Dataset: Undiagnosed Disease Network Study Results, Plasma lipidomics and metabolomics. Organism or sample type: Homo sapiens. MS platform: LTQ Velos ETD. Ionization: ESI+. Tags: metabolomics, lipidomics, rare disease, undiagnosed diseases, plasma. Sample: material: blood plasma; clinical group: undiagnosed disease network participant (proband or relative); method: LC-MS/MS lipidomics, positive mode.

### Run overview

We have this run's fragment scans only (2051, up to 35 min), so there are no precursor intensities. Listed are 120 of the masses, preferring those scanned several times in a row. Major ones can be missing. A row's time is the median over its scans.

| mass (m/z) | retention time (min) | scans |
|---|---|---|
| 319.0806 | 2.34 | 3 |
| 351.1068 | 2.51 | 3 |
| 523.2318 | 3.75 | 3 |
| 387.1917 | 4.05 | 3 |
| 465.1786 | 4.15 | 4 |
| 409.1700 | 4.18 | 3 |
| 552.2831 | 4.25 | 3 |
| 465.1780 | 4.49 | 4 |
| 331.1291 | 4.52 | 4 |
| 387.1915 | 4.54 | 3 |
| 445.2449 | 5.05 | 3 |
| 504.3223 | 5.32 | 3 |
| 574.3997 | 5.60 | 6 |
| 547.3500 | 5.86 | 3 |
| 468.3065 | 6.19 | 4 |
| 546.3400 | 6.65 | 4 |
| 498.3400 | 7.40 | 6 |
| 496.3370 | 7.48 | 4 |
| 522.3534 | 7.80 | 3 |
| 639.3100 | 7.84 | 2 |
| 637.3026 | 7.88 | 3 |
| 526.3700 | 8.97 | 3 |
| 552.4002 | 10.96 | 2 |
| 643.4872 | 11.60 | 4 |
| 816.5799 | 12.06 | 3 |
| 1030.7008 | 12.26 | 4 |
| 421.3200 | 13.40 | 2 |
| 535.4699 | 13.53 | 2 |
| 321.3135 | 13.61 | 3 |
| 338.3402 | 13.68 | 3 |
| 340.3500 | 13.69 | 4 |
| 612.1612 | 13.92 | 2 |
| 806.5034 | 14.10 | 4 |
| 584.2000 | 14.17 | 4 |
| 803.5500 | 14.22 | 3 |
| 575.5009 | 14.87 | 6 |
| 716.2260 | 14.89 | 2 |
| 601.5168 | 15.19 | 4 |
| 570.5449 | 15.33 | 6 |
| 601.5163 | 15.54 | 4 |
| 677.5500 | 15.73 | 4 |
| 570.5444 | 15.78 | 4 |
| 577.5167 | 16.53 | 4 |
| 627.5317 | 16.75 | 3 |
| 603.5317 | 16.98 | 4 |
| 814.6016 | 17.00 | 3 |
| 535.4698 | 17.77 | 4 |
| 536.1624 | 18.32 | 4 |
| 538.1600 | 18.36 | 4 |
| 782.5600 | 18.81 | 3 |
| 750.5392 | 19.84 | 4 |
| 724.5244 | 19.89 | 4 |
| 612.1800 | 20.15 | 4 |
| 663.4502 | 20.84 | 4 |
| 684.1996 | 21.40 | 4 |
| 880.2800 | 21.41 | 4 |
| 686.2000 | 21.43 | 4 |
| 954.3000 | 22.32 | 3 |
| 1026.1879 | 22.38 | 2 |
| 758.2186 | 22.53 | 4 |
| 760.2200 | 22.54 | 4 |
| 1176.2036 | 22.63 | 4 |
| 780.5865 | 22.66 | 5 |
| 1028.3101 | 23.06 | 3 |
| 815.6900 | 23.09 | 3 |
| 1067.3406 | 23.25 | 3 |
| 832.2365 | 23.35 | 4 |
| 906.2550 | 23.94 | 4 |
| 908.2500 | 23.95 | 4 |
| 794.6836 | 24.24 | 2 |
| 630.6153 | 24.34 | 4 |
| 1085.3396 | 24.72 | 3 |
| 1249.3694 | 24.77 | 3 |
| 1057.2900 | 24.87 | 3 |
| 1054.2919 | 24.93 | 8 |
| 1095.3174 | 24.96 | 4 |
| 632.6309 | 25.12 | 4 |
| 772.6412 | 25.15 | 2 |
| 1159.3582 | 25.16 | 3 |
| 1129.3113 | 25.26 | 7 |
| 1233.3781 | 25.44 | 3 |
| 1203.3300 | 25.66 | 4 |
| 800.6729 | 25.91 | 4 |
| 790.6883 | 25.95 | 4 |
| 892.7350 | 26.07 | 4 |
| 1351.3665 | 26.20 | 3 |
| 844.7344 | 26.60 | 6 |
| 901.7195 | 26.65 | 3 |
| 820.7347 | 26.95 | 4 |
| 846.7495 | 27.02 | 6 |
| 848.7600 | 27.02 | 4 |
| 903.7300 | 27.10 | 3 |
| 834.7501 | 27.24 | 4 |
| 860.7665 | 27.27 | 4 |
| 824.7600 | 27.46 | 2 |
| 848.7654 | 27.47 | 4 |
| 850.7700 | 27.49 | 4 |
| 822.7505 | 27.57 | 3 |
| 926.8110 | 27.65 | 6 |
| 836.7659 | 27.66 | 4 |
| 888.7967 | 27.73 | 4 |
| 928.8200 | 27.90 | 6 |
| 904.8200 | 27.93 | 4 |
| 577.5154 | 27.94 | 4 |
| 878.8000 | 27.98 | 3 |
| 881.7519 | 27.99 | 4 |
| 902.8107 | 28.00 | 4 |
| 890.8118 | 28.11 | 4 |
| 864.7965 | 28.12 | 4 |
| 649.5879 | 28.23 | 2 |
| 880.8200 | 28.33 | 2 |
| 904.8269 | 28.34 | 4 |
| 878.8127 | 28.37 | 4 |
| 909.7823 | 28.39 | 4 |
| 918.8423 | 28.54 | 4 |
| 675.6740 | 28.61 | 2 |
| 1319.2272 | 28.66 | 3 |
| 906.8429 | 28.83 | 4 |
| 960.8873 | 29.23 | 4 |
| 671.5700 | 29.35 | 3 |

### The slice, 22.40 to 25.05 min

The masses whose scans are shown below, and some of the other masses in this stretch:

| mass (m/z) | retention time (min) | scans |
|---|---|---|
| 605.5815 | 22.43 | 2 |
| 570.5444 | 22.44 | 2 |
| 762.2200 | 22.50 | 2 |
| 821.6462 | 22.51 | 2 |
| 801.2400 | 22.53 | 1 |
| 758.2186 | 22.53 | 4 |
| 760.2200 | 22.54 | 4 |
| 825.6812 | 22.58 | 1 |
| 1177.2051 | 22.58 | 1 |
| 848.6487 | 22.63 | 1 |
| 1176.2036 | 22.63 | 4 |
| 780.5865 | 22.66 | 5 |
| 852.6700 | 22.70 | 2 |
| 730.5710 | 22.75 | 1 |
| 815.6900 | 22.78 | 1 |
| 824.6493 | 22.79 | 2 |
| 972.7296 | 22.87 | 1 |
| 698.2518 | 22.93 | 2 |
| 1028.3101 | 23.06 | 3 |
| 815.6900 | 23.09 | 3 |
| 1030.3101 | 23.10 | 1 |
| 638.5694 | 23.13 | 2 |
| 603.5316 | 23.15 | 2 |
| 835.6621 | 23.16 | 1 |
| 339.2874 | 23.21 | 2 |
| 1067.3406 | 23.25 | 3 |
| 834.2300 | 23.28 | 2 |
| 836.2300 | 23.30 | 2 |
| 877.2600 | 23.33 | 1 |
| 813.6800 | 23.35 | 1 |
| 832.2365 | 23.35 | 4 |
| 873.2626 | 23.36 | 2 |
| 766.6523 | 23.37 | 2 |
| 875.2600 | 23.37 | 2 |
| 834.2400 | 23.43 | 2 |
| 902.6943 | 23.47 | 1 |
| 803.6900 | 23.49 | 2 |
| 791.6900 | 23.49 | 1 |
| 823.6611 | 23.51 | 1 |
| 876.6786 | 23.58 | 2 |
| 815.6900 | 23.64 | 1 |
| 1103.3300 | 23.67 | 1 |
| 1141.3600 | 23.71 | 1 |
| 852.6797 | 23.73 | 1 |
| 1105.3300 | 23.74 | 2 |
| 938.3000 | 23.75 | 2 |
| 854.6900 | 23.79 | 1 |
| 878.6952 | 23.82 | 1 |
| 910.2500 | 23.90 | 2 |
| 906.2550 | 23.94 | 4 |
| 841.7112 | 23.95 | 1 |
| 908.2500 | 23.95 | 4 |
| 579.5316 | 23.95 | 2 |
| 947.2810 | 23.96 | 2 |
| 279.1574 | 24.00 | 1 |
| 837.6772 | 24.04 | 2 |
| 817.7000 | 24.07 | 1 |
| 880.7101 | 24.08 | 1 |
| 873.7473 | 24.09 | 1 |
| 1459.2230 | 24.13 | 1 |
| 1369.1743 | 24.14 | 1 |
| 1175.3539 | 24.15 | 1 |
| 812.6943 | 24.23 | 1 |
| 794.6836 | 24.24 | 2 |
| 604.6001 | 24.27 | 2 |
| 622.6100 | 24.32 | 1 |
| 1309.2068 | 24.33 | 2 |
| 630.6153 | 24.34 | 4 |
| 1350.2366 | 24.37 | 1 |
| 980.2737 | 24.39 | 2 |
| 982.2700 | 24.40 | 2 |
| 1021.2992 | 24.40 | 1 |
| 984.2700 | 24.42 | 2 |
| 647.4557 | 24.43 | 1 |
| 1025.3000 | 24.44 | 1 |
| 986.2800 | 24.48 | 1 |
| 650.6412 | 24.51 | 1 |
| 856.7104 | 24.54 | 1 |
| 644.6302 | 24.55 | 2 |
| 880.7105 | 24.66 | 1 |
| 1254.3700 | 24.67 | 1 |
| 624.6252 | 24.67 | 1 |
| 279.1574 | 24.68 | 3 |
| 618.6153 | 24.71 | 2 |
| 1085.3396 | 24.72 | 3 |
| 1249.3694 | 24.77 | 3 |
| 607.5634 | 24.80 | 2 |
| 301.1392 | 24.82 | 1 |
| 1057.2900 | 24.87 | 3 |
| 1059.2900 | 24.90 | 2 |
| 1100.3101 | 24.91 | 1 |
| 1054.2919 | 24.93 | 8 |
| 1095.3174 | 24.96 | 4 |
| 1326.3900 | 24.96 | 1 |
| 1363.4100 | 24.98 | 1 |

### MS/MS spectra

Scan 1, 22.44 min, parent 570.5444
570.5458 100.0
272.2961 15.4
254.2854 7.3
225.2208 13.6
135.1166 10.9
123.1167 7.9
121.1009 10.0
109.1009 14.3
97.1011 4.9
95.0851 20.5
Small ions: 135.1166 C10H15+, 123.1167 C9H15+, 121.1009 C9H13+, 109.1009 C8H13+, 97.1011 C7H13+, 95.0851 C7H11+.

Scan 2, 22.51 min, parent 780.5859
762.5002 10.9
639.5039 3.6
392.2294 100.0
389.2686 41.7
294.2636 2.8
Tentatively the lipid PE 40:3 (C45H84NO8P, [M+H-H2O]+).
Fragment ions:
  389.2686 C24H37O4+

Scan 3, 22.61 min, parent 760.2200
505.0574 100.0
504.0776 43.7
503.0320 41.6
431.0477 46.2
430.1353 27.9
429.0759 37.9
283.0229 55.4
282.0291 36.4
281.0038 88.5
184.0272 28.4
Likely siloxane background ion. This scan alone may not settle the call.

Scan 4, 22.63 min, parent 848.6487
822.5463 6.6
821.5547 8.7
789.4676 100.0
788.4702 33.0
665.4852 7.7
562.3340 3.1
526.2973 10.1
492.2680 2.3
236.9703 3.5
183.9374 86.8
Best ion formula, uncertain: C50H91NO7P+. This scan alone may not settle the call. Much of the strong signal is not assigned to this ion.

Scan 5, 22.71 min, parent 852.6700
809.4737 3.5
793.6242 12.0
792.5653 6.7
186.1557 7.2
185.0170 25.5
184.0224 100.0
Best ion formula, uncertain: C50H93NO7P+. What was isolated is the M+2 isotope of that ion.

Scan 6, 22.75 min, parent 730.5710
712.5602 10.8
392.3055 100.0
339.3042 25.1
Composition C41H81NO7P+; not identified further. Class: Glycerophospholipids. This scan alone may not settle the call.
Fragment ions:
  712.5602 C41H79NO6P+ loss of H2O
  339.3042 C25H39+

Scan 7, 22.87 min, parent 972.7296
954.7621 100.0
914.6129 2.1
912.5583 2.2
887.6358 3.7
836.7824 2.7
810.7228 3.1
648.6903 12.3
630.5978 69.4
Best ion formula, uncertain: C54H102NO13+. This scan alone may not settle the call.

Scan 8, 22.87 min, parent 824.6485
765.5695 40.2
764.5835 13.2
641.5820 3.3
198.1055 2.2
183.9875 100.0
Best ion formula, uncertain: C48H91NO7P+. This scan alone may not settle the call.

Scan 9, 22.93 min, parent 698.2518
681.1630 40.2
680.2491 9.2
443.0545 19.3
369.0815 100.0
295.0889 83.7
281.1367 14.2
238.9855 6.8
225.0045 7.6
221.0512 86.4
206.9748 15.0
Likely siloxane background ion. This scan alone may not settle the call.

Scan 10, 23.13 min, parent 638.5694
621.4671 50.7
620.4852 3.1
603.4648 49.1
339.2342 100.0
Best ion formula, uncertain: C39H76NO5+. This scan alone may not settle the call.

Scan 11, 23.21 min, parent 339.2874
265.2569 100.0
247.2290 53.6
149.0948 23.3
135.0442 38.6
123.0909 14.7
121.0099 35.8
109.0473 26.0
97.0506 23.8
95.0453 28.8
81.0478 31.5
Best ion formula, uncertain: C21H39O3+. This scan alone may not settle the call. Much of the strong signal is not assigned to this ion.

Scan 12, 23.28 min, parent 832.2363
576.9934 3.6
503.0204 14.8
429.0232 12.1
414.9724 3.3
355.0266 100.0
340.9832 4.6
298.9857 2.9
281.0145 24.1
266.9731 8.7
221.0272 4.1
Likely siloxane background ion. This scan alone may not settle the call.

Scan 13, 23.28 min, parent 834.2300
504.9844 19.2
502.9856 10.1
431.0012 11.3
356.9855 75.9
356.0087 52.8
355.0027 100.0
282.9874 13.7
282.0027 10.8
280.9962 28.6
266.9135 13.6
Likely siloxane background ion. This scan alone may not settle the call.

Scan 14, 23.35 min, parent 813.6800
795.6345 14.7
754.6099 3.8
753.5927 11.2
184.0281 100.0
Best ion formula, uncertain: C47H94N2O6P+.
Fragment ions:
  184.0281 C8H9O3P+•

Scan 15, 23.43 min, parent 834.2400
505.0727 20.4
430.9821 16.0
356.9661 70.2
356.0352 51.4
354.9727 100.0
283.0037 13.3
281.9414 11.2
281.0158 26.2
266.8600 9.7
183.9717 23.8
Likely siloxane background ion. This scan alone may not settle the call.

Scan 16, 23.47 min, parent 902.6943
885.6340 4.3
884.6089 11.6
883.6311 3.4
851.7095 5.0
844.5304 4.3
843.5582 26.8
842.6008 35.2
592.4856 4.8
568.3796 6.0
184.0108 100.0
Best ion formula, uncertain: C54H97NO7P+. This scan alone may not settle the call. Much of the strong signal is not assigned to this ion.

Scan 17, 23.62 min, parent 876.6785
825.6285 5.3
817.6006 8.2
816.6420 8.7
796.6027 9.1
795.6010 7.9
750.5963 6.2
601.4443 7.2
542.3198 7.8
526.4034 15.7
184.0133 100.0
Best ion formula, uncertain: C52H95NO7P+. This scan alone may not settle the call.
Fragment ions:
  795.6010 C50H84O5P+
  542.3198 C28H49NO7P+

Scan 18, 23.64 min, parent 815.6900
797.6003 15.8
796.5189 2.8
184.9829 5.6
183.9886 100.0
Best ion formula, uncertain: C47H94N2O6P+. What was isolated is the M+2 isotope of that ion.

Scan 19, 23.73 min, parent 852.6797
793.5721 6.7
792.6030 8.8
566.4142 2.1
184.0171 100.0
Best ion formula, uncertain: C50H95NO7P+. This scan alone may not settle the call.

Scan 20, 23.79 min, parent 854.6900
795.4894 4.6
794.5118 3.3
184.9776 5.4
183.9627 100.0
Best ion formula, uncertain: C50H97NO7P+. This scan alone may not settle the call.
Fragment ions:
  183.9627 C2H3NO7P+

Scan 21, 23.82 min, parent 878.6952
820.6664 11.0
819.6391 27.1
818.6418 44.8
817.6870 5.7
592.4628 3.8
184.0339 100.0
Best ion formula, uncertain: C52H97NO7P+. This scan alone may not settle the call. Much of the strong signal is not assigned to this ion.

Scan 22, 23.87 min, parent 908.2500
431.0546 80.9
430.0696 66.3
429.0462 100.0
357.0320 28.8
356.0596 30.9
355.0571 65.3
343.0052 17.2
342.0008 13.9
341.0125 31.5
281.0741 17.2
Likely siloxane background ion. This scan alone may not settle the call.

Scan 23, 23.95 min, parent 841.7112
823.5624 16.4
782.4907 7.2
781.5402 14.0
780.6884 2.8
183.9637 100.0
Composition C49H98N2O6P+; not identified further. This scan alone may not settle the call. Much of the strong signal is not assigned to this ion.

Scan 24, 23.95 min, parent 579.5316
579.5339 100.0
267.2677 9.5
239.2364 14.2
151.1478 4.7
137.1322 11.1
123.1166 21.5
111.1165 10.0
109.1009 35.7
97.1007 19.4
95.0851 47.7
Best ion formula, uncertain: C37H71O4+.
Fragment ions:
  579.5339 C37H71O4+ (precursor)
  267.2677 C18H35O+
  239.2364 C16H31O+
  151.1478 C11H19+
  137.1322 C10H17+
  123.1166 C9H15+
  111.1165 C8H15+
  109.1009 C8H13+
  97.1007 C7H13+
  95.0851 C7H11+

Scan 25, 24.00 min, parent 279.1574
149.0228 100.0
C16H23O4+; most likely C16H22O4 as [M+H]+. No structure assigned. Class: Benzene and substituted derivatives.
Chance of each structure for C16H22O4 [M+H]+:
  Dibutyl phthalate, CCCCOC(=O)c1ccccc1C(=O)OCCCC, p=27%
  Diisobutyl phthalate, CC(C)COC(=O)c1ccccc1C(=O)OCC(C)C, p=8%
  Octyl hydrogen phthalate, CCCCCCCCOC(=O)c1ccccc1C(=O)O, p=7%
  not listed, p=58%
Fragment ions:
  149.0228 C8H5O3+ loss of C8H18O

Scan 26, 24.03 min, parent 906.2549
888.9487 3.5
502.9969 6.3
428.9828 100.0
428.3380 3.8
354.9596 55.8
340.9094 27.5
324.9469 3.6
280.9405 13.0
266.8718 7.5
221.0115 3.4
Likely siloxane background ion. This scan alone may not settle the call.

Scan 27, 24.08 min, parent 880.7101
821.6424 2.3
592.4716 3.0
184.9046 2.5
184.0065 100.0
Likely the lipid PC 44:2 (C52H100NO8P, [M+H-H2O]+).

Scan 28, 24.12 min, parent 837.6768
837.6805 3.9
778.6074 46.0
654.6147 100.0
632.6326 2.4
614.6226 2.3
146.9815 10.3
Likely the lipid SM 42:1;O2 (C47H95N2O6P, [M+Na]+).
Fragment ions:
  837.6805 C47H95N2NaO6P+ (precursor)
  778.6074 C44H86NNaO6P+ loss of C3H9N
  146.9815 C2H5NaO4P+

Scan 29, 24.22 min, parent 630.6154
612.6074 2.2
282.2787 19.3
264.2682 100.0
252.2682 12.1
Tentatively the lipid Cer 42:2;O2 (C42H81NO3, [M+H-H2O]+).
Fragment ions:
  282.2787 C18H36NO+
  264.2682 C18H34N+
  252.2682 C17H34N+

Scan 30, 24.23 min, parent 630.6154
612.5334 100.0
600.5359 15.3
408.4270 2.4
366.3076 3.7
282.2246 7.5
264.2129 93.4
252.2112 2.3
Composition C42H80NO2+; not identified further. This scan alone may not settle the call. Much of the strong signal is not assigned to this ion.

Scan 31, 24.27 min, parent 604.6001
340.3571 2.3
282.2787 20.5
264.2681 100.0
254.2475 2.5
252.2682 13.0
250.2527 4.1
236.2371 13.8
ceramide; Cer 18:1;O2/22:0; C40H79NO3; [M+H-H2O]+.
Fragment ions:
  282.2787 C18H36NO+
  264.2681 C18H34N+
  252.2682 C17H34N+
  250.2527 C17H32N+
  236.2371 C16H30N+

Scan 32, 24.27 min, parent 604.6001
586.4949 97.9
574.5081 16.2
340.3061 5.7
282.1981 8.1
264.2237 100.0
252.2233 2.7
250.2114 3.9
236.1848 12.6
Composition C40H78NO2+; not identified further. This scan alone may not settle the call. Much of the strong signal is not assigned to this ion.

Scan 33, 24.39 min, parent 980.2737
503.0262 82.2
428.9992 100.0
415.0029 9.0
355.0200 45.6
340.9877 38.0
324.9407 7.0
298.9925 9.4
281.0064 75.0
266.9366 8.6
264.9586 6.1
Likely siloxane background ion. This scan alone may not settle the call.

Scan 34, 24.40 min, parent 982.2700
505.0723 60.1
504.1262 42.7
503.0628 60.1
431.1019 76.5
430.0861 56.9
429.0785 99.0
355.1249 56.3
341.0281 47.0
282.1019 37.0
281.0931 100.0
Likely siloxane background ion. This scan alone may not settle the call.

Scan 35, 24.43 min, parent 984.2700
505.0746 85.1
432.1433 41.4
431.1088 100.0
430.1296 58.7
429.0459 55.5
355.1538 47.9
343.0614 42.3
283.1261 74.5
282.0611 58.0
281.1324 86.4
Likely siloxane background ion. This scan alone may not settle the call.

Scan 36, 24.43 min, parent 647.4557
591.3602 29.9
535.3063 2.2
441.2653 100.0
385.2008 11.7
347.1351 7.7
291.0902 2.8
Composition C42H64O3P+; not identified further. This scan alone may not settle the call.

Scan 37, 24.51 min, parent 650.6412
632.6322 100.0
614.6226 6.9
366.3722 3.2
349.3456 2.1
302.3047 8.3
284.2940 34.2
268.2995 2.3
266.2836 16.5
Tentatively the lipid Cer 42:1;O2 (C42H83NO3, [M+H]+).
Fragment ions:
  632.6322 C42H82NO2+ loss of H2O
  614.6226 C42H80NO+ loss of 2 H2O
  302.3047 C18H40NO2+
  284.2940 C18H38NO+
  266.2836 C18H36N+

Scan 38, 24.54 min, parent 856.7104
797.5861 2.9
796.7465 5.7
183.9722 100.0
Best ion formula, uncertain: C50H99NO7P+. This scan alone may not settle the call. Much of the strong signal is not assigned to this ion.

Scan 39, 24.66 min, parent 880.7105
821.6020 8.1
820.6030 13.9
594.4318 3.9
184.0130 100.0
Composition C52H99NO7P+; not identified further. Class: Glycerophospholipids. This scan alone may not settle the call.

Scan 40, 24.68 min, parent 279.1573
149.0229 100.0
C16H23O4+; most likely C16H22O4 as [M+H]+. No structure assigned. Class: Benzene and substituted derivatives.
Chance of each structure for C16H22O4 [M+H]+:
  Diisobutyl phthalate, CC(C)COC(=O)c1ccccc1C(=O)OCC(C)C, p=29%
  Dibutyl phthalate, CCCCOC(=O)c1ccccc1C(=O)OCCCC, p=7%
  Octyl hydrogen phthalate, CCCCCCCCOC(=O)c1ccccc1C(=O)O, p=6%
  MEHP, CCCCC(CC)COC(=O)c1ccccc1C(=O)O, p=5%
  not listed, p=53%
Fragment ions:
  149.0229 C8H5O3+ loss of C8H18O

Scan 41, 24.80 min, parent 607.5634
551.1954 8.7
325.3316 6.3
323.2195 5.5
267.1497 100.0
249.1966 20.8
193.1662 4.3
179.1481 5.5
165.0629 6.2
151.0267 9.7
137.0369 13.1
Composition C39H75O4+; not identified further. This scan alone may not settle the call.

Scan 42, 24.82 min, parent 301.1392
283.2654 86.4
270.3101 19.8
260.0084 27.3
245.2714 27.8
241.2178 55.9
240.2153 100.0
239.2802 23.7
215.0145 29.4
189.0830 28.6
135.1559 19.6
Composition C16H22NaO4+; not identified further. Another ion of the same compound would help confirm this.

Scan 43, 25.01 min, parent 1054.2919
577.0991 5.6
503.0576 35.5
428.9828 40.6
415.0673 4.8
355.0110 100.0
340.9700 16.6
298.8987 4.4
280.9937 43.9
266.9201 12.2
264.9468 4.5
Likely siloxane background ion. This scan alone may not settle the call.

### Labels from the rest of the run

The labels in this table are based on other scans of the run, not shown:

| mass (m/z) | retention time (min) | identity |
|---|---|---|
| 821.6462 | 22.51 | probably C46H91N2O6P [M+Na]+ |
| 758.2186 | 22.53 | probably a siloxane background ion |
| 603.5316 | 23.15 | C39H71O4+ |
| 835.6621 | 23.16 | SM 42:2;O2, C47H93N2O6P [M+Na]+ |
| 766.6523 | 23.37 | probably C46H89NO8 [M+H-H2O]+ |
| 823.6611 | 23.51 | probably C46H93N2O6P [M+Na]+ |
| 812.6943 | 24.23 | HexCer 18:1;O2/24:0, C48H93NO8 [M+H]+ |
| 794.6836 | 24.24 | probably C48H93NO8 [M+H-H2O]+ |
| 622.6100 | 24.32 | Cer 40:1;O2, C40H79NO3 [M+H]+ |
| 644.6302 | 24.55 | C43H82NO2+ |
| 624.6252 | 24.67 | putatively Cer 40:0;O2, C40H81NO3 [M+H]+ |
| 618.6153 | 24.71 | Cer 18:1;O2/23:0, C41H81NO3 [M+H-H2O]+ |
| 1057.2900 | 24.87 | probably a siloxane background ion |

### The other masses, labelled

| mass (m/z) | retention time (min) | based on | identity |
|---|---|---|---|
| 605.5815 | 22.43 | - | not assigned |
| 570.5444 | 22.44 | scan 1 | not assigned |
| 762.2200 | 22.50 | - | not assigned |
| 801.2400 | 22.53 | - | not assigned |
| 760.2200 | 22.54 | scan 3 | probably a siloxane background ion |
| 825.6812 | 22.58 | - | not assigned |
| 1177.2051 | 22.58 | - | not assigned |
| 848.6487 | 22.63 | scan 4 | tentatively C50H91NO7P+ (the spectrum may be mixed) |
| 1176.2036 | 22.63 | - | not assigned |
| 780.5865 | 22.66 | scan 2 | tentatively PE 40:3, C45H84NO8P [M+H-H2O]+ |
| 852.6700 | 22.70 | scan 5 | perhaps an isotope peak of C50H93NO7P+ |
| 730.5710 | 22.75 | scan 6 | probably C41H81NO7P+ |
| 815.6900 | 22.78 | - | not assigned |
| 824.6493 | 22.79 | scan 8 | tentatively C48H91NO7P+ |
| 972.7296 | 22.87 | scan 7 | tentatively C54H102NO13+ |
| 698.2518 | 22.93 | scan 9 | probably a siloxane background ion |
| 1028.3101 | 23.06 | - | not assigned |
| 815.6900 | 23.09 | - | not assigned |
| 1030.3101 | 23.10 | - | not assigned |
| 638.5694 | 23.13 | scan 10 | tentatively C39H76NO5+ |
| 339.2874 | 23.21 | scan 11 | tentatively C21H39O3+ (the spectrum may be mixed) |
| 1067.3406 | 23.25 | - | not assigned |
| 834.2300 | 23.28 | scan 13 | probably a siloxane background ion |
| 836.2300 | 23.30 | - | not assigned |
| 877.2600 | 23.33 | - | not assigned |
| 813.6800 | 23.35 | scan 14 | tentatively C47H94N2O6P+ |
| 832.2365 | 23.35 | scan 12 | probably a siloxane background ion |
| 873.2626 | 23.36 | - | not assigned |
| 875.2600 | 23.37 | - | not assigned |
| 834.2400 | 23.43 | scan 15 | probably a siloxane background ion |
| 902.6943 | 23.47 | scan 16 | tentatively C54H97NO7P+ (the spectrum may be mixed) |
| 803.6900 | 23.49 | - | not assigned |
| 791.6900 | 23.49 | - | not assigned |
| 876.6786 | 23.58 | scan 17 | tentatively C52H95NO7P+ |
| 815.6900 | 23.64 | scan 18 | perhaps an isotope peak of C47H94N2O6P+ |
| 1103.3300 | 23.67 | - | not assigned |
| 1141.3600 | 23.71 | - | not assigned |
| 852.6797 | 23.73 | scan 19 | tentatively C50H95NO7P+ |
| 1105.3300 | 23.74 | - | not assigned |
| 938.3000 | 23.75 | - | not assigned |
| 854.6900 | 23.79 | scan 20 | tentatively C50H97NO7P+ |
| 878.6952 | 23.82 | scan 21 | tentatively C52H97NO7P+ (the spectrum may be mixed) |
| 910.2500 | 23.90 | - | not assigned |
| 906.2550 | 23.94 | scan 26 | probably a siloxane background ion |
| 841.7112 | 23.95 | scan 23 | probably C49H98N2O6P+ (the spectrum may be mixed) |
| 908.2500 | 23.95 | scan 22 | probably a siloxane background ion |
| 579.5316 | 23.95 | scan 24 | tentatively C37H71O4+ |
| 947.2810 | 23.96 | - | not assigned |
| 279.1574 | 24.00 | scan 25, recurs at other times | probably C16H22O4 [M+H]+ (perhaps background, or a peak's tail) |
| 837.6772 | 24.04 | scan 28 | likely SM 42:1;O2, C47H95N2O6P [M+Na]+ |
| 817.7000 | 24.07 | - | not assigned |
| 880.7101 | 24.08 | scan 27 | likely PC 44:2, C52H100NO8P [M+H-H2O]+ |
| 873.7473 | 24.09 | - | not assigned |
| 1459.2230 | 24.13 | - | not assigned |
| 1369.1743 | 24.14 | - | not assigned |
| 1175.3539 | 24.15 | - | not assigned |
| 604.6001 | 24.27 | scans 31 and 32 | Cer 18:1;O2/22:0, C40H79NO3 [M+H-H2O]+ |
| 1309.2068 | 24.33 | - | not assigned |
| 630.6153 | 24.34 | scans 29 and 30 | tentatively Cer 42:2;O2, C42H81NO3 [M+H-H2O]+ |
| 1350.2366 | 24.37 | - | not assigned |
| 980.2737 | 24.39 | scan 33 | probably a siloxane background ion |
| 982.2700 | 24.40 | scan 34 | probably a siloxane background ion |
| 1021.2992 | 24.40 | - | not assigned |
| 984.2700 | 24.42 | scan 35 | probably a siloxane background ion |
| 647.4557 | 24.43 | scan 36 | probably C42H64O3P+ |
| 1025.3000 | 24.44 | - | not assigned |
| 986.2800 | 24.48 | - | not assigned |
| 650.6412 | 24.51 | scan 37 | tentatively Cer 42:1;O2, C42H83NO3 [M+H]+ |
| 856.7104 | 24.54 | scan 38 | tentatively C50H99NO7P+ (the spectrum may be mixed) |
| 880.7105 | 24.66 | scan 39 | probably C52H99NO7P+ |
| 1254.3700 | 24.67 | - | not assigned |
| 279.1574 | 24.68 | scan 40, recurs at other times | probably C16H22O4 [M+H]+ (perhaps background, or a peak's tail) |
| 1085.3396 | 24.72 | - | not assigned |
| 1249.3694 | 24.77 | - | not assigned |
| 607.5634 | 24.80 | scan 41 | probably C39H75O4+ |
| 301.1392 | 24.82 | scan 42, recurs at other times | probably C16H22NaO4+ (perhaps background, or a peak's tail) |
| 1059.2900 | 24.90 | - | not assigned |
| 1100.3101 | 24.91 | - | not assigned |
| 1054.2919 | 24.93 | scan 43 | probably a siloxane background ion |
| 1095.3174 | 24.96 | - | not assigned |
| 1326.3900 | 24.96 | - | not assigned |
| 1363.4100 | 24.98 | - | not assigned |